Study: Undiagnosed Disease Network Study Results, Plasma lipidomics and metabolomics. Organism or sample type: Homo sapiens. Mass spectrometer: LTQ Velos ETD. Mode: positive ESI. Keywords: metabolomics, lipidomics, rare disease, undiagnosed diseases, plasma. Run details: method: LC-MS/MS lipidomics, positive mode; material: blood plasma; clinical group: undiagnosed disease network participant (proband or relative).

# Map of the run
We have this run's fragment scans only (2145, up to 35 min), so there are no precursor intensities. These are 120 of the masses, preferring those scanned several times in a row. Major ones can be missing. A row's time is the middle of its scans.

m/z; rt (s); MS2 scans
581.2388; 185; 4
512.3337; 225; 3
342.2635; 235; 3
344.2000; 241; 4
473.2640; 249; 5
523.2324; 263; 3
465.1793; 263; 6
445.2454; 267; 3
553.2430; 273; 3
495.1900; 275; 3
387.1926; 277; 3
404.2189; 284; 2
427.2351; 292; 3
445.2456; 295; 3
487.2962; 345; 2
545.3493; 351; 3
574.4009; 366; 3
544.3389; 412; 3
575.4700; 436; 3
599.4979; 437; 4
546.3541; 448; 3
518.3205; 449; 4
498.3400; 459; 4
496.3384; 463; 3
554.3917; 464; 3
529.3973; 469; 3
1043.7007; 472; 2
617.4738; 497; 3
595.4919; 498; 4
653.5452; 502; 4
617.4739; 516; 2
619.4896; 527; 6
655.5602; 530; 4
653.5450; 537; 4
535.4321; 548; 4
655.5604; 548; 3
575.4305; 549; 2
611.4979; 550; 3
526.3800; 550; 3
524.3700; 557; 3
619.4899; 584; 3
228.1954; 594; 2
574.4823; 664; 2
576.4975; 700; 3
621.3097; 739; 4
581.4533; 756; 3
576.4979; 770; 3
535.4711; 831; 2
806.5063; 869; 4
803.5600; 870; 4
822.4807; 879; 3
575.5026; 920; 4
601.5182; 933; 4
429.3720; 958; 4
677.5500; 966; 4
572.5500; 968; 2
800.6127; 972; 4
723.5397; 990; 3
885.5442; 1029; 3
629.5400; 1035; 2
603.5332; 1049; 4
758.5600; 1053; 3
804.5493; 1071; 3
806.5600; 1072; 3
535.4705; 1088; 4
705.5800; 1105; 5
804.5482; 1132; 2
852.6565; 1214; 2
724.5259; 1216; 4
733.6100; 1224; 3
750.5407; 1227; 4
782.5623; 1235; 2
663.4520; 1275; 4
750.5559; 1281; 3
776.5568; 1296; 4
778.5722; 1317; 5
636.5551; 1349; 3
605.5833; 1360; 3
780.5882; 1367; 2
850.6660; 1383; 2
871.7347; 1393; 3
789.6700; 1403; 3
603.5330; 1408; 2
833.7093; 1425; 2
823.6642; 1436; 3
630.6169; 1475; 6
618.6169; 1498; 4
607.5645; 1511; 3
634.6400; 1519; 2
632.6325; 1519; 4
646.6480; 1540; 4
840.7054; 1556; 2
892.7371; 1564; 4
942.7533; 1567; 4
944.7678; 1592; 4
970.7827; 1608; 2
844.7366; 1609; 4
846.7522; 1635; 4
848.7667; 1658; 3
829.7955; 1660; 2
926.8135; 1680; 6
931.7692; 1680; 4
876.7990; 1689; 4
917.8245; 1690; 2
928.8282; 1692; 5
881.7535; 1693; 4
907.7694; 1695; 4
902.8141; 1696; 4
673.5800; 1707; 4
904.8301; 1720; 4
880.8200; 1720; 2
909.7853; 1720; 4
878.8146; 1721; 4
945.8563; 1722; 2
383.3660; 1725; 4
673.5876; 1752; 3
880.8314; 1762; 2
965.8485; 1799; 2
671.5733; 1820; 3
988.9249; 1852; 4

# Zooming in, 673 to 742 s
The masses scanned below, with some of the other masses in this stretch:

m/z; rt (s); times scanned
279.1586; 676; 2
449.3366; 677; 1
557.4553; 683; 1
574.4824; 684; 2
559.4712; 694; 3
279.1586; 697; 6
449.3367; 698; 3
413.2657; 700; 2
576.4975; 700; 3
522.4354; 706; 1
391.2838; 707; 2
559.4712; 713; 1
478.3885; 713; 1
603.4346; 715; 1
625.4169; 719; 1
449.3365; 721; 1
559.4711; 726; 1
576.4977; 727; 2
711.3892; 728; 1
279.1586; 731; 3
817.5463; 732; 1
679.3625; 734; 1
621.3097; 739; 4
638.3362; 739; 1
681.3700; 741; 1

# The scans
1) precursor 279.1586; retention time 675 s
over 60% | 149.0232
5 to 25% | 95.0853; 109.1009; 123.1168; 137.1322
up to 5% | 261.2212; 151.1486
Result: Likely formula C16H22O4 ([M+H]+, ion C16H23O4+). Class: Benzene and substituted derivatives.
Peaks:
95.0853: C7H11+
109.1009: C8H13+
123.1168: C9H15+
137.1322: C10H17+
149.0232: C8H5O3+
151.1486: C11H19+

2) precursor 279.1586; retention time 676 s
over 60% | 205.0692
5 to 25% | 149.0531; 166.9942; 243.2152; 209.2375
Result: Composition C16H23O4+; not identified further. This scan alone may not settle the call. Much of the strong signal is not assigned to this ion.

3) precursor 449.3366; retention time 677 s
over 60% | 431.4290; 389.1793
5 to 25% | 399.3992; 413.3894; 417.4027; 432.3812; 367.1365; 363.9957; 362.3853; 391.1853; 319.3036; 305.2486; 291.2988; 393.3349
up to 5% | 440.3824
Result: Best ion formula, uncertain: C26H45N2O4+. This scan alone may not settle the call. Much of the strong signal is not assigned to this ion.

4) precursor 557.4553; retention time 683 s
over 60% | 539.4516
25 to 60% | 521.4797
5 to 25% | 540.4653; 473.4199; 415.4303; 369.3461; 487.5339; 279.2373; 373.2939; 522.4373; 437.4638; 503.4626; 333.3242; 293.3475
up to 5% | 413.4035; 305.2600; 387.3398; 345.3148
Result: Best ion formula, uncertain: C36H61O4+.

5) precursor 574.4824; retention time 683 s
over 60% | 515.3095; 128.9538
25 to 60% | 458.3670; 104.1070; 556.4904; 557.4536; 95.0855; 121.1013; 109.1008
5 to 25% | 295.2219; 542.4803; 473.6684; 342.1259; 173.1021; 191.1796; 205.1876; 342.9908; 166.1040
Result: Best ion formula, uncertain: C36H64NO4+. Another ion of the same compound would help confirm this.

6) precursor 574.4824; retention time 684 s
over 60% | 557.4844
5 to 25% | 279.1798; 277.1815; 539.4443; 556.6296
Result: Best ion formula, uncertain: C36H64NO4+. Another ion of the same compound would help confirm this.

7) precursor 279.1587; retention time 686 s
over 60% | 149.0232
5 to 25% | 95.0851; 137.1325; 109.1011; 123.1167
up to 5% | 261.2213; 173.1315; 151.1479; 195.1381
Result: Likely formula C16H22O4 ([M+H]+, ion C16H23O4+).
Peaks:
95.0851: C7H11+
109.1011: C8H13+
123.1167: C9H15+
137.1325: C10H17+
149.0232: C8H5O3+
151.1479: C11H19+
173.1315: C13H17+
195.1381: C12H19O2+

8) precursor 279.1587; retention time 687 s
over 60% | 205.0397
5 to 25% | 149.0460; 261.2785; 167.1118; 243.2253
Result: Composition C16H23O4+; not identified further. This scan alone may not settle the call. Much of the strong signal is not assigned to this ion.

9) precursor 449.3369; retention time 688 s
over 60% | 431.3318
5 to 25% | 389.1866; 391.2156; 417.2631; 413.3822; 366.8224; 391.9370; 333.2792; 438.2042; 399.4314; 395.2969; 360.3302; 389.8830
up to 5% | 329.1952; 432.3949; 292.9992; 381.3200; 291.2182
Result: Best ion formula, uncertain: C26H45N2O4+. This scan alone may not settle the call.

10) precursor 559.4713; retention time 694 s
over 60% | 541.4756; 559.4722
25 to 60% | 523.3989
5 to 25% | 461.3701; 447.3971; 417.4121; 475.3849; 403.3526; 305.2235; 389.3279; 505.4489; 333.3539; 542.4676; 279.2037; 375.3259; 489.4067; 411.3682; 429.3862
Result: Best ion formula, uncertain: C36H63O4+. This scan alone may not settle the call. Much of the strong signal is not assigned to this ion.

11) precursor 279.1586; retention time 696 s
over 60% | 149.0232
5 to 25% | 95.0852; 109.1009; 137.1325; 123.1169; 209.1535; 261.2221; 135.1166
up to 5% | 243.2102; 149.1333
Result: Likely formula C16H22O4 ([M+H]+, ion C16H23O4+). Class: Benzene and substituted derivatives.
Peaks:
95.0852: C7H11+
109.1009: C8H13+
123.1169: C9H15+
135.1166: C10H15+
137.1325: C10H17+
149.0232: C8H5O3+
149.1333: C11H17+
209.1535: C13H21O2+

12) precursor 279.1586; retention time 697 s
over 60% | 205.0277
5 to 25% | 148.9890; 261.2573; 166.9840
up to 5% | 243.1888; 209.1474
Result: Composition C16H23O4+; not identified further. This scan alone may not settle the call. Much of the strong signal is not assigned to this ion.

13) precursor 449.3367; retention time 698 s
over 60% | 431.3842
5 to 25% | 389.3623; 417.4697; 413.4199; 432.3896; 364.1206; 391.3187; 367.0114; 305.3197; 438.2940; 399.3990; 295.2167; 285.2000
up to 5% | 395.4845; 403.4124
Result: Best ion formula, uncertain: C26H45N2O4+. This scan alone may not settle the call. Much of the strong signal is not assigned to this ion.

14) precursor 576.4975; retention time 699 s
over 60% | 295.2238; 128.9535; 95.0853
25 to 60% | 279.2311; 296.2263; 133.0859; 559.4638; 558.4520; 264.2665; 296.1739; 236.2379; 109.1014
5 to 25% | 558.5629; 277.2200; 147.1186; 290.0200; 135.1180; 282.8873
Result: Best ion formula, uncertain: C36H66NO4+.

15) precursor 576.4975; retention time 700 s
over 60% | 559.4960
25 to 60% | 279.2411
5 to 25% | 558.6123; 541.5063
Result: Best ion formula, uncertain: C36H66NO4+. This scan alone may not settle the call.
Peaks:
559.4960: C36H65NO3+•

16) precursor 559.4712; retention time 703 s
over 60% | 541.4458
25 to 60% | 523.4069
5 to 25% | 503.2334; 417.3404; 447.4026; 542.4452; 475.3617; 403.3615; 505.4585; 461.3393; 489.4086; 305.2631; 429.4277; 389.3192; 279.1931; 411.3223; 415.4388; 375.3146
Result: Best ion formula, uncertain: C36H63O4+. This scan alone may not settle the call. Much of the strong signal is not assigned to this ion.

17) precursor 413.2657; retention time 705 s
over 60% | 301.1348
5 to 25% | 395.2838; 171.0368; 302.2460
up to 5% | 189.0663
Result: Best ion formula, uncertain: C24H38NaO4+. This scan alone may not settle the call.

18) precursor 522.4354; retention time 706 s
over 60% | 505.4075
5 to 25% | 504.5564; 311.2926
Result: Tentative formulas, best first: C28H60NO7+, score 0.92. If right, neutral C28H56O7, [M+NH4]+. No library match.

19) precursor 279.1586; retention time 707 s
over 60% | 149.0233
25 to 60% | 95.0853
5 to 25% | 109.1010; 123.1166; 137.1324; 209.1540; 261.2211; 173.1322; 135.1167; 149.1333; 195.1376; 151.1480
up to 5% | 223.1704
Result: Likely formula C16H22O4 ([M+H]+, ion C16H23O4+).
Peaks:
95.0853: C7H11+
109.1010: C8H13+
123.1166: C9H15+
135.1167: C10H15+
137.1324: C10H17+
149.0233: C8H5O3+
149.1333: C11H17+
151.1480: C11H19+
173.1322: C13H17+
195.1376: C12H19O2+
209.1540: C13H21O2+

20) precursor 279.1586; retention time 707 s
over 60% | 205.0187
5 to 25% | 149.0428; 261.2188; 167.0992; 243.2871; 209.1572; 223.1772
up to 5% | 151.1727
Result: Composition C16H23O4+; not identified further. This scan alone may not settle the call. Much of the strong signal is not assigned to this ion.

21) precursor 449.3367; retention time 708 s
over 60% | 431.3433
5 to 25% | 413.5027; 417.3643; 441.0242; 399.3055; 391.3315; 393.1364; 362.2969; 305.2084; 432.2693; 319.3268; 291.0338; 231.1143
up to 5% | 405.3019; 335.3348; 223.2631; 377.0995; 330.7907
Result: Best ion formula, uncertain: C26H45N2O4+. This scan alone may not settle the call. Much of the strong signal is not assigned to this ion.

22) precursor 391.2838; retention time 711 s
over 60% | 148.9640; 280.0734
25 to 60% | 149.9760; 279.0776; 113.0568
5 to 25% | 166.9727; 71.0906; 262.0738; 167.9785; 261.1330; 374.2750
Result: Best ion formula, uncertain: C24H39O4+. This scan alone may not settle the call. Much of the strong signal is not assigned to this ion.

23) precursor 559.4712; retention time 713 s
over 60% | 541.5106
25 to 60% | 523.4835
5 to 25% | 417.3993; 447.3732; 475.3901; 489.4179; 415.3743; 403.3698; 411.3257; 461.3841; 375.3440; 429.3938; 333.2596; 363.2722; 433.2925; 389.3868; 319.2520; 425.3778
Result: Best ion formula, uncertain: C36H63O4+. This scan alone may not settle the call. Much of the strong signal is not assigned to this ion.

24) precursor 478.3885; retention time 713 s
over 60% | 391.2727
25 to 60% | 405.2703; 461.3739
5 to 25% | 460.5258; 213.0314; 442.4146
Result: Best ion formula, uncertain: C29H52NO4+. This scan alone may not settle the call.

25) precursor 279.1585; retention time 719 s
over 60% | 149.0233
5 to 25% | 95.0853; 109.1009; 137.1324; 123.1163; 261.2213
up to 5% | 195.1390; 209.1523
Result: Likely formula C16H22O4 ([M+H]+, ion C16H23O4+).
Peaks:
95.0853: C7H11+
109.1009: C8H13+
123.1163: C9H15+
137.1324: C10H17+
149.0233: C8H5O3+

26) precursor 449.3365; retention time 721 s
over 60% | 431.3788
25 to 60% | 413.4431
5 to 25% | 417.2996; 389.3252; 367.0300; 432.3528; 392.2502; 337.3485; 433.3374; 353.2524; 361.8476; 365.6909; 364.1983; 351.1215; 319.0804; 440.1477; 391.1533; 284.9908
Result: Best ion formula, uncertain: C26H45N2O4+. This scan alone may not settle the call. Much of the strong signal is not assigned to this ion.

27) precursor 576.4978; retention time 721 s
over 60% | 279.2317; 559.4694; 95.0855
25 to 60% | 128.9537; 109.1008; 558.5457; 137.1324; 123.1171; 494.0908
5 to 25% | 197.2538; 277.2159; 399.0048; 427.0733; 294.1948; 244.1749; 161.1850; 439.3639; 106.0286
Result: Best ion formula, uncertain: C36H66NO4+.
Peaks:
95.0855: C7H11+
106.0286: C6H4NO+
109.1008: C8H13+
123.1171: C9H15+
137.1324: C10H17+
277.2159: C18H29O2+
279.2317: C18H31O2+
559.4694: C36H63O4+

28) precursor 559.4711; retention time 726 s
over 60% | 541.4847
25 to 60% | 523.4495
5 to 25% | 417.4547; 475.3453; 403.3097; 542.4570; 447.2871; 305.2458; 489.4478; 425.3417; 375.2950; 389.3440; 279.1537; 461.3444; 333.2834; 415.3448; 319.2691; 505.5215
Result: Best ion formula, uncertain: C36H63O4+. Much of the strong signal is not assigned to this ion.

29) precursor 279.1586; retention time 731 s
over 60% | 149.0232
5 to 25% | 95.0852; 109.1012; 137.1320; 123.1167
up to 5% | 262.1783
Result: Likely formula C16H22O4 ([M+H]+, ion C16H23O4+). Class: Benzene and substituted derivatives.
Peaks:
95.0852: C7H11+
109.1012: C8H13+
123.1167: C9H15+
137.1320: C10H17+
149.0232: C8H5O3+

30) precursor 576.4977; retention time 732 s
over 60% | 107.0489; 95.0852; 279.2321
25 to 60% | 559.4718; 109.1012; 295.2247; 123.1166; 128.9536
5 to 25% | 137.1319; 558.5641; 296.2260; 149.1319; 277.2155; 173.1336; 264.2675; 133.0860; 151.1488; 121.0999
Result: Likely formula C36H62O4 ([M+NH4]+, ion C36H66NO4+).
Chance of each structure for C36H62O4 [M+NH4]+:
FAHFA 18:2/18:2, CCCCCC=CCC=CCCCCCCCC(=O)OC(C=CCC=CCCCCC)CCCCCCC(=O)O, p=7%
CCCCCC=CCC=CCCCCCCCC(=O)OC(C=CC=CCCCCCCCC(=O)O)CCCCC, p=6%
CCCCCC=CCC=CCCCCCCCC(=O)OC(CC=CCC=CCCCCCCCC(=O)O)CCC, p=6%
CCCCCC=CCC=CCCCCCCCC(=O)OC(CCCCCCC=CCC=CCCCCC)C(=O)O, p=5%
CCC=CCC=CCC=CCCCCCCCC(=O)OC(CC=CCCCCCCCC(=O)O)CCCCCC (in silico), p=3%
something else, p=73%
Peaks:
95.0852: C7H11+
107.0489: C7H7O+
109.1012: C8H13+
123.1166: C9H15+
137.1319: C10H17+
149.1319: C11H17+
151.1488: C11H19+
264.2675: C18H34N+
277.2155: C18H29O2+
279.2321: C18H31O2+
559.4718: C36H63O4+

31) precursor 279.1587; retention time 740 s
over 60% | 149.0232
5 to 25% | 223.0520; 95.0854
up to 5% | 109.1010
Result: Tentatively Dibutyl phthalate, CCCCOC(=O)c1ccccc1C(=O)OCCCC or a related isomer (C16H22O4, [M+H]+). Class: Benzene and substituted derivatives.
Peaks:
95.0854: C7H11+
109.1010: C8H13+
149.0232: C8H5O3+

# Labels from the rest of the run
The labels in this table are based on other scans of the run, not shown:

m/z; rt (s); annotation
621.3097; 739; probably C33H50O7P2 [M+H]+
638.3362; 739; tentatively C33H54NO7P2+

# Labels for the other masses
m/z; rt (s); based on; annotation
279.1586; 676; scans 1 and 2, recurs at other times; probably C16H22O4 [M+H]+ (perhaps background, or a peak's tail)
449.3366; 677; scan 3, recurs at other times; tentatively C26H45N2O4+ (the spectrum may be mixed) (perhaps background, or a peak's tail)
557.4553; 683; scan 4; tentatively C36H61O4+
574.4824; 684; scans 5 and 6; tentatively C36H64NO4+
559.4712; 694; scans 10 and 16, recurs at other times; tentatively C36H63O4+ (the spectrum may be mixed) (perhaps background, or a peak's tail)
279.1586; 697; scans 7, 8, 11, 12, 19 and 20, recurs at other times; probably C16H22O4 [M+H]+ (perhaps background, or a peak's tail)
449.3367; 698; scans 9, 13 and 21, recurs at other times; tentatively C26H45N2O4+ (perhaps background, or a peak's tail)
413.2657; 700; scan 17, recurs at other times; tentatively C24H38NaO4+ (perhaps background, or a peak's tail)
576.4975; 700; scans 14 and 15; tentatively C36H66NO4+
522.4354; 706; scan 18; unknown
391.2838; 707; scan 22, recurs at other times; tentatively C24H39O4+ (the spectrum may be mixed) (perhaps background, or a peak's tail)
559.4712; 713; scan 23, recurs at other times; tentatively C36H63O4+ (the spectrum may be mixed) (perhaps background, or a peak's tail)
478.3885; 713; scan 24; tentatively C29H52NO4+
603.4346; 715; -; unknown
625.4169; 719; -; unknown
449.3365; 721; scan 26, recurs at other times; tentatively C26H45N2O4+ (the spectrum may be mixed) (perhaps background, or a peak's tail)
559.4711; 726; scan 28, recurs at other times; tentatively C36H63O4+ (the spectrum may be mixed) (perhaps background, or a peak's tail)
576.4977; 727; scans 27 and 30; probably C36H62O4 [M+NH4]+
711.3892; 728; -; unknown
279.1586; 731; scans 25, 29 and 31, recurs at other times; tentatively Dibutyl phthalate or an isomer, C16H22O4 [M+H]+, usually a lab contaminant (perhaps background, or a peak's tail)
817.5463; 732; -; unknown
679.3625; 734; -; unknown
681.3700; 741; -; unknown